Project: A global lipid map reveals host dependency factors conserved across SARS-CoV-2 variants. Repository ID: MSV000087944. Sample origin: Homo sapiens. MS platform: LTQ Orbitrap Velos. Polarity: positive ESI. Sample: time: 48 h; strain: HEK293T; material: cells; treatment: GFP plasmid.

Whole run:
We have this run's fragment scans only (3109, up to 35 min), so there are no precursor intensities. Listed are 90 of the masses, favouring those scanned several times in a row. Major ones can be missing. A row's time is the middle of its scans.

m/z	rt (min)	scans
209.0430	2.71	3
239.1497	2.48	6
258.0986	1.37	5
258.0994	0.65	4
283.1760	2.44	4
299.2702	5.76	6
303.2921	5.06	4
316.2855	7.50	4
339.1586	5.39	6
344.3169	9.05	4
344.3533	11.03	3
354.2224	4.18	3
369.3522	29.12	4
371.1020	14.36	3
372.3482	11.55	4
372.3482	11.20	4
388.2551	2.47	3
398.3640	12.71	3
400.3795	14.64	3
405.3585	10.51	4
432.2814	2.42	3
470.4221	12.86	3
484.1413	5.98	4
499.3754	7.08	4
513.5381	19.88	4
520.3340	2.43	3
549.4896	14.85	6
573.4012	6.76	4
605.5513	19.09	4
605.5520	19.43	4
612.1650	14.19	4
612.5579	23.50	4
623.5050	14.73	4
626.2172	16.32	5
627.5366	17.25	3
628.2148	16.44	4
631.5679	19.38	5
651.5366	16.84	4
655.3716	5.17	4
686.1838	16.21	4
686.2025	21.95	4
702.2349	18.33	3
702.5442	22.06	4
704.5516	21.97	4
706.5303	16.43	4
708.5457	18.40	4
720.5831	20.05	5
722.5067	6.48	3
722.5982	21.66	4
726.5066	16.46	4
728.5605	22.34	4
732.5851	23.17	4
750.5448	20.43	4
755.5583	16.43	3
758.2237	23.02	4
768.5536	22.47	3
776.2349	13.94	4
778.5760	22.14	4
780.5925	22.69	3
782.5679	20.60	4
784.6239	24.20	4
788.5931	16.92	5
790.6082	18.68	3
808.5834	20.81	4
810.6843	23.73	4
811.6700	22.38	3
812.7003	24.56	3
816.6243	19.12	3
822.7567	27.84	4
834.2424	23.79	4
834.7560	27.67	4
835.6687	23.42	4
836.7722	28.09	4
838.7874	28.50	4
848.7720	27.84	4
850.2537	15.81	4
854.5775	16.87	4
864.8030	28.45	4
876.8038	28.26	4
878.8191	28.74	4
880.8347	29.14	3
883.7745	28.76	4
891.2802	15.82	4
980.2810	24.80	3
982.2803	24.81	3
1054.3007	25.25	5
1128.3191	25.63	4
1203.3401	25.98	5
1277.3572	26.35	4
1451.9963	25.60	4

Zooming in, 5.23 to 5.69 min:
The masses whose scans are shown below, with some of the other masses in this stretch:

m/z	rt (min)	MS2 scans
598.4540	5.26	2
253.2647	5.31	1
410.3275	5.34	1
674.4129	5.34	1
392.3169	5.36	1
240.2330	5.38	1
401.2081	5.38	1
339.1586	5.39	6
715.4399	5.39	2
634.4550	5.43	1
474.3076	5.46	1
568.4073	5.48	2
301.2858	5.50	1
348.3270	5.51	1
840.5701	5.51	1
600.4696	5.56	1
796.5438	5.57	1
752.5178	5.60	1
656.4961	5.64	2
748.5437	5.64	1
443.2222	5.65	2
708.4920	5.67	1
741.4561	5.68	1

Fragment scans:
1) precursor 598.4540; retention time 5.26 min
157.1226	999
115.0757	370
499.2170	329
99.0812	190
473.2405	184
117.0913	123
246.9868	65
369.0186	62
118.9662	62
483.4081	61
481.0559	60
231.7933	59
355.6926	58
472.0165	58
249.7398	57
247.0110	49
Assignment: Ion C30H64NO10+, likely [M+NH4]+ of C30H60O10; structure open. (p = 0.84). Class: Organooxygen compounds. A better scan would help confirm this.
Assigned peaks: 99.0812 = C6H11O+ | 115.0757 = C6H11O2+ | 117.0913 = C6H13O2+ | 157.1226 = C9H17O2+
Ranked candidates for C30H60O10 [M+NH4]+: C=CCOCC(C)OCC(C)OCC(C)OCC(C)OCC(C)OCC(C)OCC(C)OCC(C)OCC(C)O (in silico) (13%) | C=CCOC(C)COC(C)COC(C)COC(C)COC(C)COC(C)COC(C)COC(C)COC(C)CO (in silico) (3%) | 1,5,9,13,17,21,25,29,33,37-decaoxacyclotetracontane, C1COCCCOCCCOCCCOCCCOCCCOCCCOCCCOCCCOCCCOC1 (3%) | other (81%)

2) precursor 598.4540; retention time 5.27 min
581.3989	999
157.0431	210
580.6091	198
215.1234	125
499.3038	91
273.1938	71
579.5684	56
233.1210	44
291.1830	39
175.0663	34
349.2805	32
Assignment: The ion is C30H64NO10+. A better scan would help confirm this. Much of the strong signal is not assigned to this ion.

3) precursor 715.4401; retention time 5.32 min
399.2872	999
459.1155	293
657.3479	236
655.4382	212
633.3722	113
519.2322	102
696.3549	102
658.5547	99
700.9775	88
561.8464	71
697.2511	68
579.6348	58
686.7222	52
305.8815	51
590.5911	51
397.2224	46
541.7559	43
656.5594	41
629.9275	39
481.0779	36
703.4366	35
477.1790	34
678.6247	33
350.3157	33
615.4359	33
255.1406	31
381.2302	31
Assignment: Ion formula probably C36H63N2O12+. Another ion of the same compound would help confirm this. (p = 0.69).
Assigned peaks: 397.2224 = C21H33O7+ | 399.2872 = C21H39N2O5+ | 519.2322 = C23H37NO12+• | 633.3722 = C31H55NO12+•

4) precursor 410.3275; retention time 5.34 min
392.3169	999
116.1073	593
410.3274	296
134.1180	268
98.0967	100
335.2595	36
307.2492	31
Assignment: Ion C24H44NO4+, likely [M+H]+ of C24H43NO4; structure open. (p = 0.98).
Assigned peaks: 98.0967 = C6H12N+ | 116.1073 = C6H14NO+ | 134.1180 = C6H16NO2+ | 392.3169 = C24H42NO3+ (H2O lost) | 410.3274 = C24H44NO4+ precursor

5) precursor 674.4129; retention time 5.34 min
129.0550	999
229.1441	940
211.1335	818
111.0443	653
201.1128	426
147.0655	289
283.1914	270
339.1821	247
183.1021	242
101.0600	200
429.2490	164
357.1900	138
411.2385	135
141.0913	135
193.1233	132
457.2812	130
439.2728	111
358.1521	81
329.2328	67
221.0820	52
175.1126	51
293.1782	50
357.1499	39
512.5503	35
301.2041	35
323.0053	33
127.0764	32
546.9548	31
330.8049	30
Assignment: Ion C34H60NO12+, likely [M+NH4]+ of C34H56O12; structure open. (p = 0.73).
Assigned peaks: 101.0600 = C5H9O2+ | 111.0443 = C6H7O2+ | 129.0550 = C6H9O3+ | 141.0913 = C8H13O2+ | 147.0655 = C6H11O4+ | 175.1126 = C12H15O+ | 183.1021 = C10H15O3+ | 193.1233 = C12H17O2+ | 201.1128 = C10H17O4+ | 211.1335 = C12H19O3+ | 221.0820 = C12H13O4+ | 229.1441 = C12H21O4+ | 283.1914 = C16H27O4+ | 329.2328 = C18H33O5+ | 339.1821 = C18H27O6+ | 411.2385 = C22H35O7+ | 429.2490 = C22H37O8+ | 457.2812 = C24H41O8+

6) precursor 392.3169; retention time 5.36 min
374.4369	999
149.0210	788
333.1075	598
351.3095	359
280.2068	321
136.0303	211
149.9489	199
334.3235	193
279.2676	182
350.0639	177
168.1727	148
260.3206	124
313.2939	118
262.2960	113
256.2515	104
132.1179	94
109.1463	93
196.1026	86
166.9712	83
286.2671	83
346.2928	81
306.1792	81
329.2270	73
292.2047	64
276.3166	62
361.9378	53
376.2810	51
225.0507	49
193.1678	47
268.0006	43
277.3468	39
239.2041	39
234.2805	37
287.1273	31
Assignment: Ion formula probably C24H42NO3+. Much of the strong signal is not assigned to this ion.

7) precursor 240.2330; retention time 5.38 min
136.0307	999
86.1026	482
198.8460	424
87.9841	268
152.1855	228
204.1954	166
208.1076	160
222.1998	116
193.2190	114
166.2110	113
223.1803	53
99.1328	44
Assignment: Ion formula probably C15H30NO+. A better scan would help confirm this. Much of the strong signal is not assigned to this ion.

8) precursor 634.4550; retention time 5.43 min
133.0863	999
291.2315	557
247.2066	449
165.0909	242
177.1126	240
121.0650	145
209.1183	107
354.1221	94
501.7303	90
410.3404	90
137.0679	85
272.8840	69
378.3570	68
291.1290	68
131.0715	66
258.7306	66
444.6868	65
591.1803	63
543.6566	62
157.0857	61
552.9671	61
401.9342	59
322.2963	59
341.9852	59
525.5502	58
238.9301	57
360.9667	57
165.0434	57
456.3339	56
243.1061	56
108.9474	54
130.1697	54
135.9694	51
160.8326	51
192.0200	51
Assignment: Nonoxynol-9, CCCCCCCCCc1ccc(OCCOCCOCCOCCOCCOCCOCCOCCOCCO)cc1 or a close isomer (C33H60O10, [M+NH4]+). (p = 0.94). Class: Phenol ethers.
Assigned peaks: 121.0650 = C8H9O+ | 131.0715 = C6H11O3+ | 133.0863 = C6H13O3+ | 157.0857 = C8H13O3+ | 165.0909 = C10H13O2+ | 177.1126 = C8H17O4+ | 209.1183 = C12H17O3+ | 247.2066 = C17H27O+ | 456.3339 = C25H46NO6+
Ranked candidates for C33H60O10 [M+NH4]+: Nonoxynol-9, CCCCCCCCCc1ccc(OCCOCCOCCOCCOCCOCCOCCOCCOCCO)cc1 (35%) | CCC(C)CC(C)(CC)c1ccc(OCCOCCOCCOCCOCCOCCOCCOCCOCCO)cc1 (6%) | CCC(C)CCC(CC)c1ccc(OCCOCCOCCOCCOCCOCCOCCOCCOCCO)cc1 (5%) | CCCCCCC(C)(C)c1ccc(OCCOCCOCCOCCOCCOCCOCCOCCOCCO)cc1 (4%) | other (50%)

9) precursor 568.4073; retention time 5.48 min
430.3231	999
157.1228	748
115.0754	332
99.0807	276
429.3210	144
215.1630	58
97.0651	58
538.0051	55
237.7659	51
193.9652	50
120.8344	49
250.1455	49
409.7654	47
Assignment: Fragments with one fitting formula: 157.1228 C9H17O2+, 115.0754 C6H11O2+, 99.0807 C6H11O+, 97.0651 C6H9O+.

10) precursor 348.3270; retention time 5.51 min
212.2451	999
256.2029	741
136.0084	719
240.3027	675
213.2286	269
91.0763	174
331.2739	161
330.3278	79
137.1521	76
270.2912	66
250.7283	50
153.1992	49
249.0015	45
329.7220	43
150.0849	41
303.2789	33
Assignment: Ion formula probably C23H42NO+. A better scan would help confirm this. Much of the strong signal is not assigned to this ion.

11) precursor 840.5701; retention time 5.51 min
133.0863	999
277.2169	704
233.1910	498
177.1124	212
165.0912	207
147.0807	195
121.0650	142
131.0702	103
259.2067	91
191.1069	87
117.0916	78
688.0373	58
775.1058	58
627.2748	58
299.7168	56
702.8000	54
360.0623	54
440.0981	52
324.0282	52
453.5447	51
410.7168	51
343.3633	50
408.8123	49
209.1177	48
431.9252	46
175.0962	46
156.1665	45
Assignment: Ion C42H82NO15+, likely [M+NH4]+ of C42H78O15; structure open. (p = 0.87).
Assigned peaks: 117.0916 = C6H13O2+ | 121.0650 = C8H9O+ | 131.0702 = C6H11O3+ | 133.0863 = C6H13O3+ | 147.0807 = C10H11O+ | 165.0912 = C10H13O2+ | 175.0962 = C8H15O4+ | 177.1124 = C8H17O4+ | 191.1069 = C12H15O2+ | 209.1177 = C12H17O3+ | 233.1910 = C16H25O+ | 259.2067 = C18H27O+ | 277.2169 = C18H29O2+
Ranked candidates for C42H78O15 [M+NH4]+: Triton X-100.14, CC(C)(C)CC(C)(C)c1ccc(OCCOCCOCCOCCOCCOCCOCCOCCOCCOCCOCCOCCOCCOCCO)cc1 (45%) | CCCCCCCCc1ccc(OCCOCCOCCOCCOCCOCCOCCOCCOCCOCCOCCOCCOCCOCCO)cc1 (15%) | other (40%)

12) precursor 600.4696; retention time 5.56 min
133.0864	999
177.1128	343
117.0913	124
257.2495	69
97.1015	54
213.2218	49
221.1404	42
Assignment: Polidocanol, CCCCCCCCCCCCOCCOCCOCCOCCOCCOCCOCCOCCOCCO or a close isomer (C30H62O10, [M+NH4]+). (p = 0.95). Class: Organooxygen compounds.
Assigned peaks: 97.1015 = C7H13+ | 117.0913 = C6H13O2+ | 133.0864 = C6H13O3+ | 177.1128 = C8H17O4+ | 213.2218 = C14H29O+
Ranked candidates for C30H62O10 [M+NH4]+: Polidocanol, CCCCCCCCCCCCOCCOCCOCCOCCOCCOCCOCCOCCOCCO (44%) | other (56%)

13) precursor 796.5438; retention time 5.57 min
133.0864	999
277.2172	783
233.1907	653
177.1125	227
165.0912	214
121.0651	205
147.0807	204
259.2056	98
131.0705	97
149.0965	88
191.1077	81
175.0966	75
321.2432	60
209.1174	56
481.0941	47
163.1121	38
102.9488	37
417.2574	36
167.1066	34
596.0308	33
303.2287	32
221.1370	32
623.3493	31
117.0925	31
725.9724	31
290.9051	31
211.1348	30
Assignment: Ion C40H78NO14+, likely [M+NH4]+ of C40H74O14; structure open. (p = 0.91).
Assigned peaks: 121.0651 = C8H9O+ | 131.0705 = C6H11O3+ | 133.0864 = C6H13O3+ | 147.0807 = C10H11O+ | 149.0965 = C10H13O+ | 165.0912 = C10H13O2+ | 175.0966 = C8H15O4+ | 177.1125 = C8H17O4+ | 191.1077 = C12H15O2+ | 209.1174 = C12H17O3+ | 233.1907 = C16H25O+ | 259.2056 = C18H27O+ | 277.2172 = C18H29O2+ | 321.2432 = C20H33O3+
Ranked candidates for C40H74O14 [M+NH4]+: Triton X-100.13, CC(C)(C)CC(C)(C)c1ccc(OCCOCCOCCOCCOCCOCCOCCOCCOCCOCCOCCOCCOCCO)cc1 (46%) | CCCCCCCCc1ccc(OCCOCCOCCOCCOCCOCCOCCOCCOCCOCCOCCOCCOCCO)cc1 (13%) | other (41%)

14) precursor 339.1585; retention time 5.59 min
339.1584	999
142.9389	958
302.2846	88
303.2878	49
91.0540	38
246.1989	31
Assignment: Ion formula probably C21H23O4+. May be an in-source fragment.

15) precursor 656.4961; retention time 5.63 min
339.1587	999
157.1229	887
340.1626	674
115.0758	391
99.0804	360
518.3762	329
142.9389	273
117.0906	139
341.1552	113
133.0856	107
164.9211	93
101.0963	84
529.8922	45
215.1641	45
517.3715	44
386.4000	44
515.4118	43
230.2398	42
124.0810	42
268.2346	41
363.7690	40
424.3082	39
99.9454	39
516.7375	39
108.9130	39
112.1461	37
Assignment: The ion is C33H70NO11+. A better scan would help confirm this.

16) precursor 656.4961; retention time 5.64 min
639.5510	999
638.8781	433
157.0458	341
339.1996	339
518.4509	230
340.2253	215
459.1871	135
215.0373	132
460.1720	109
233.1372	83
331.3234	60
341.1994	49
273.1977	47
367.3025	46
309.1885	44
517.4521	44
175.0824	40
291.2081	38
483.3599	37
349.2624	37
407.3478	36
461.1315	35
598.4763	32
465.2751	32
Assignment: The ion is C33H70NO11+. A better scan would help confirm this. Much of the strong signal is not assigned to this ion.

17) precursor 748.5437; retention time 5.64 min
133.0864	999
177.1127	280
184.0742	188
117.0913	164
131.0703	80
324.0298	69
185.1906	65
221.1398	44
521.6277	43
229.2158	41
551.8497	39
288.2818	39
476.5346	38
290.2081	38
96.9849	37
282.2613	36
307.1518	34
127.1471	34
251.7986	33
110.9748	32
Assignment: Tentatively CCCCCCCCCCOCCOCCOCCOCCOCCOCCOCCOCCOCCOCCOCCOCCOCCO or a related isomer (C36H74O14, [M+NH4]+). (p = 0.64). Class: Organooxygen compounds.
Assigned peaks: 117.0913 = C6H13O2+ | 131.0703 = C6H11O3+ | 133.0864 = C6H13O3+ | 177.1127 = C8H17O4+ | 185.1906 = C12H25O+ | 221.1398 = C10H21O5+

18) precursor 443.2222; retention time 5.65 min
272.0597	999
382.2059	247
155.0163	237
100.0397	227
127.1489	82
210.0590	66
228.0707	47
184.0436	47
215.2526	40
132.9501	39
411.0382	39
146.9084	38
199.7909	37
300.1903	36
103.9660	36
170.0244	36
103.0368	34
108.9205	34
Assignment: Fragments with one fitting formula: 127.1489 C9H19+, 100.0397 C4H6NO2+. Candidate ion formulas, none certain: C21H35N2O6S+, score 0.22.

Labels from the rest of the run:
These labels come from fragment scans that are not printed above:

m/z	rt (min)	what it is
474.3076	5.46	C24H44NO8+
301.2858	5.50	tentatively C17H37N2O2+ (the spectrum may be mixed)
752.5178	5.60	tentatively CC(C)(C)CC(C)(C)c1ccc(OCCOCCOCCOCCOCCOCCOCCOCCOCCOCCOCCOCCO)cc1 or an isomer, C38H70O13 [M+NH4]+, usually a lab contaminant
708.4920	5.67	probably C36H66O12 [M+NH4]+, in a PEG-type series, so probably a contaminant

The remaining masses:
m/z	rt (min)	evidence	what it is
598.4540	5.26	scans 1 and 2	probably C30H60O10 [M+NH4]+
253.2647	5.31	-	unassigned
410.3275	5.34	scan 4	probably C24H43NO4 [M+H]+
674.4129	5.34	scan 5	probably C34H56O12 [M+NH4]+
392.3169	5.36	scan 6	tentatively C24H42NO3+ (the spectrum may be mixed)
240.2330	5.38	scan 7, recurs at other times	tentatively C15H30NO+ (the spectrum may be mixed) (perhaps background, or a peak's tail)
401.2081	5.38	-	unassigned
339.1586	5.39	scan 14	tentatively C21H23O4+
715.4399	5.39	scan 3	tentatively C36H63N2O12+
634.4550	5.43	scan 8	Nonoxynol-9 or an isomer, C33H60O10 [M+NH4]+, usually a lab contaminant
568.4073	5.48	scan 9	unassigned
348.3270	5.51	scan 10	tentatively C23H42NO+ (the spectrum may be mixed)
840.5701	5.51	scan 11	probably C42H78O15 [M+NH4]+, in a PEG-type series, so probably a contaminant
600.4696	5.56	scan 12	Polidocanol or an isomer, C30H62O10 [M+NH4]+, usually a lab contaminant
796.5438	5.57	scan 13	probably C40H74O14 [M+NH4]+, in a PEG-type series, so probably a contaminant
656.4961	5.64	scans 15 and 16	probably C33H70NO11+
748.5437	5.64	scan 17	tentatively CCCCCCCCCCOCCOCCOCCOCCOCCOCCOCCOCCOCCOCCOCCOCCOCCO or an isomer, C36H74O14 [M+NH4]+, usually a lab contaminant
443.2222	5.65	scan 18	unassigned
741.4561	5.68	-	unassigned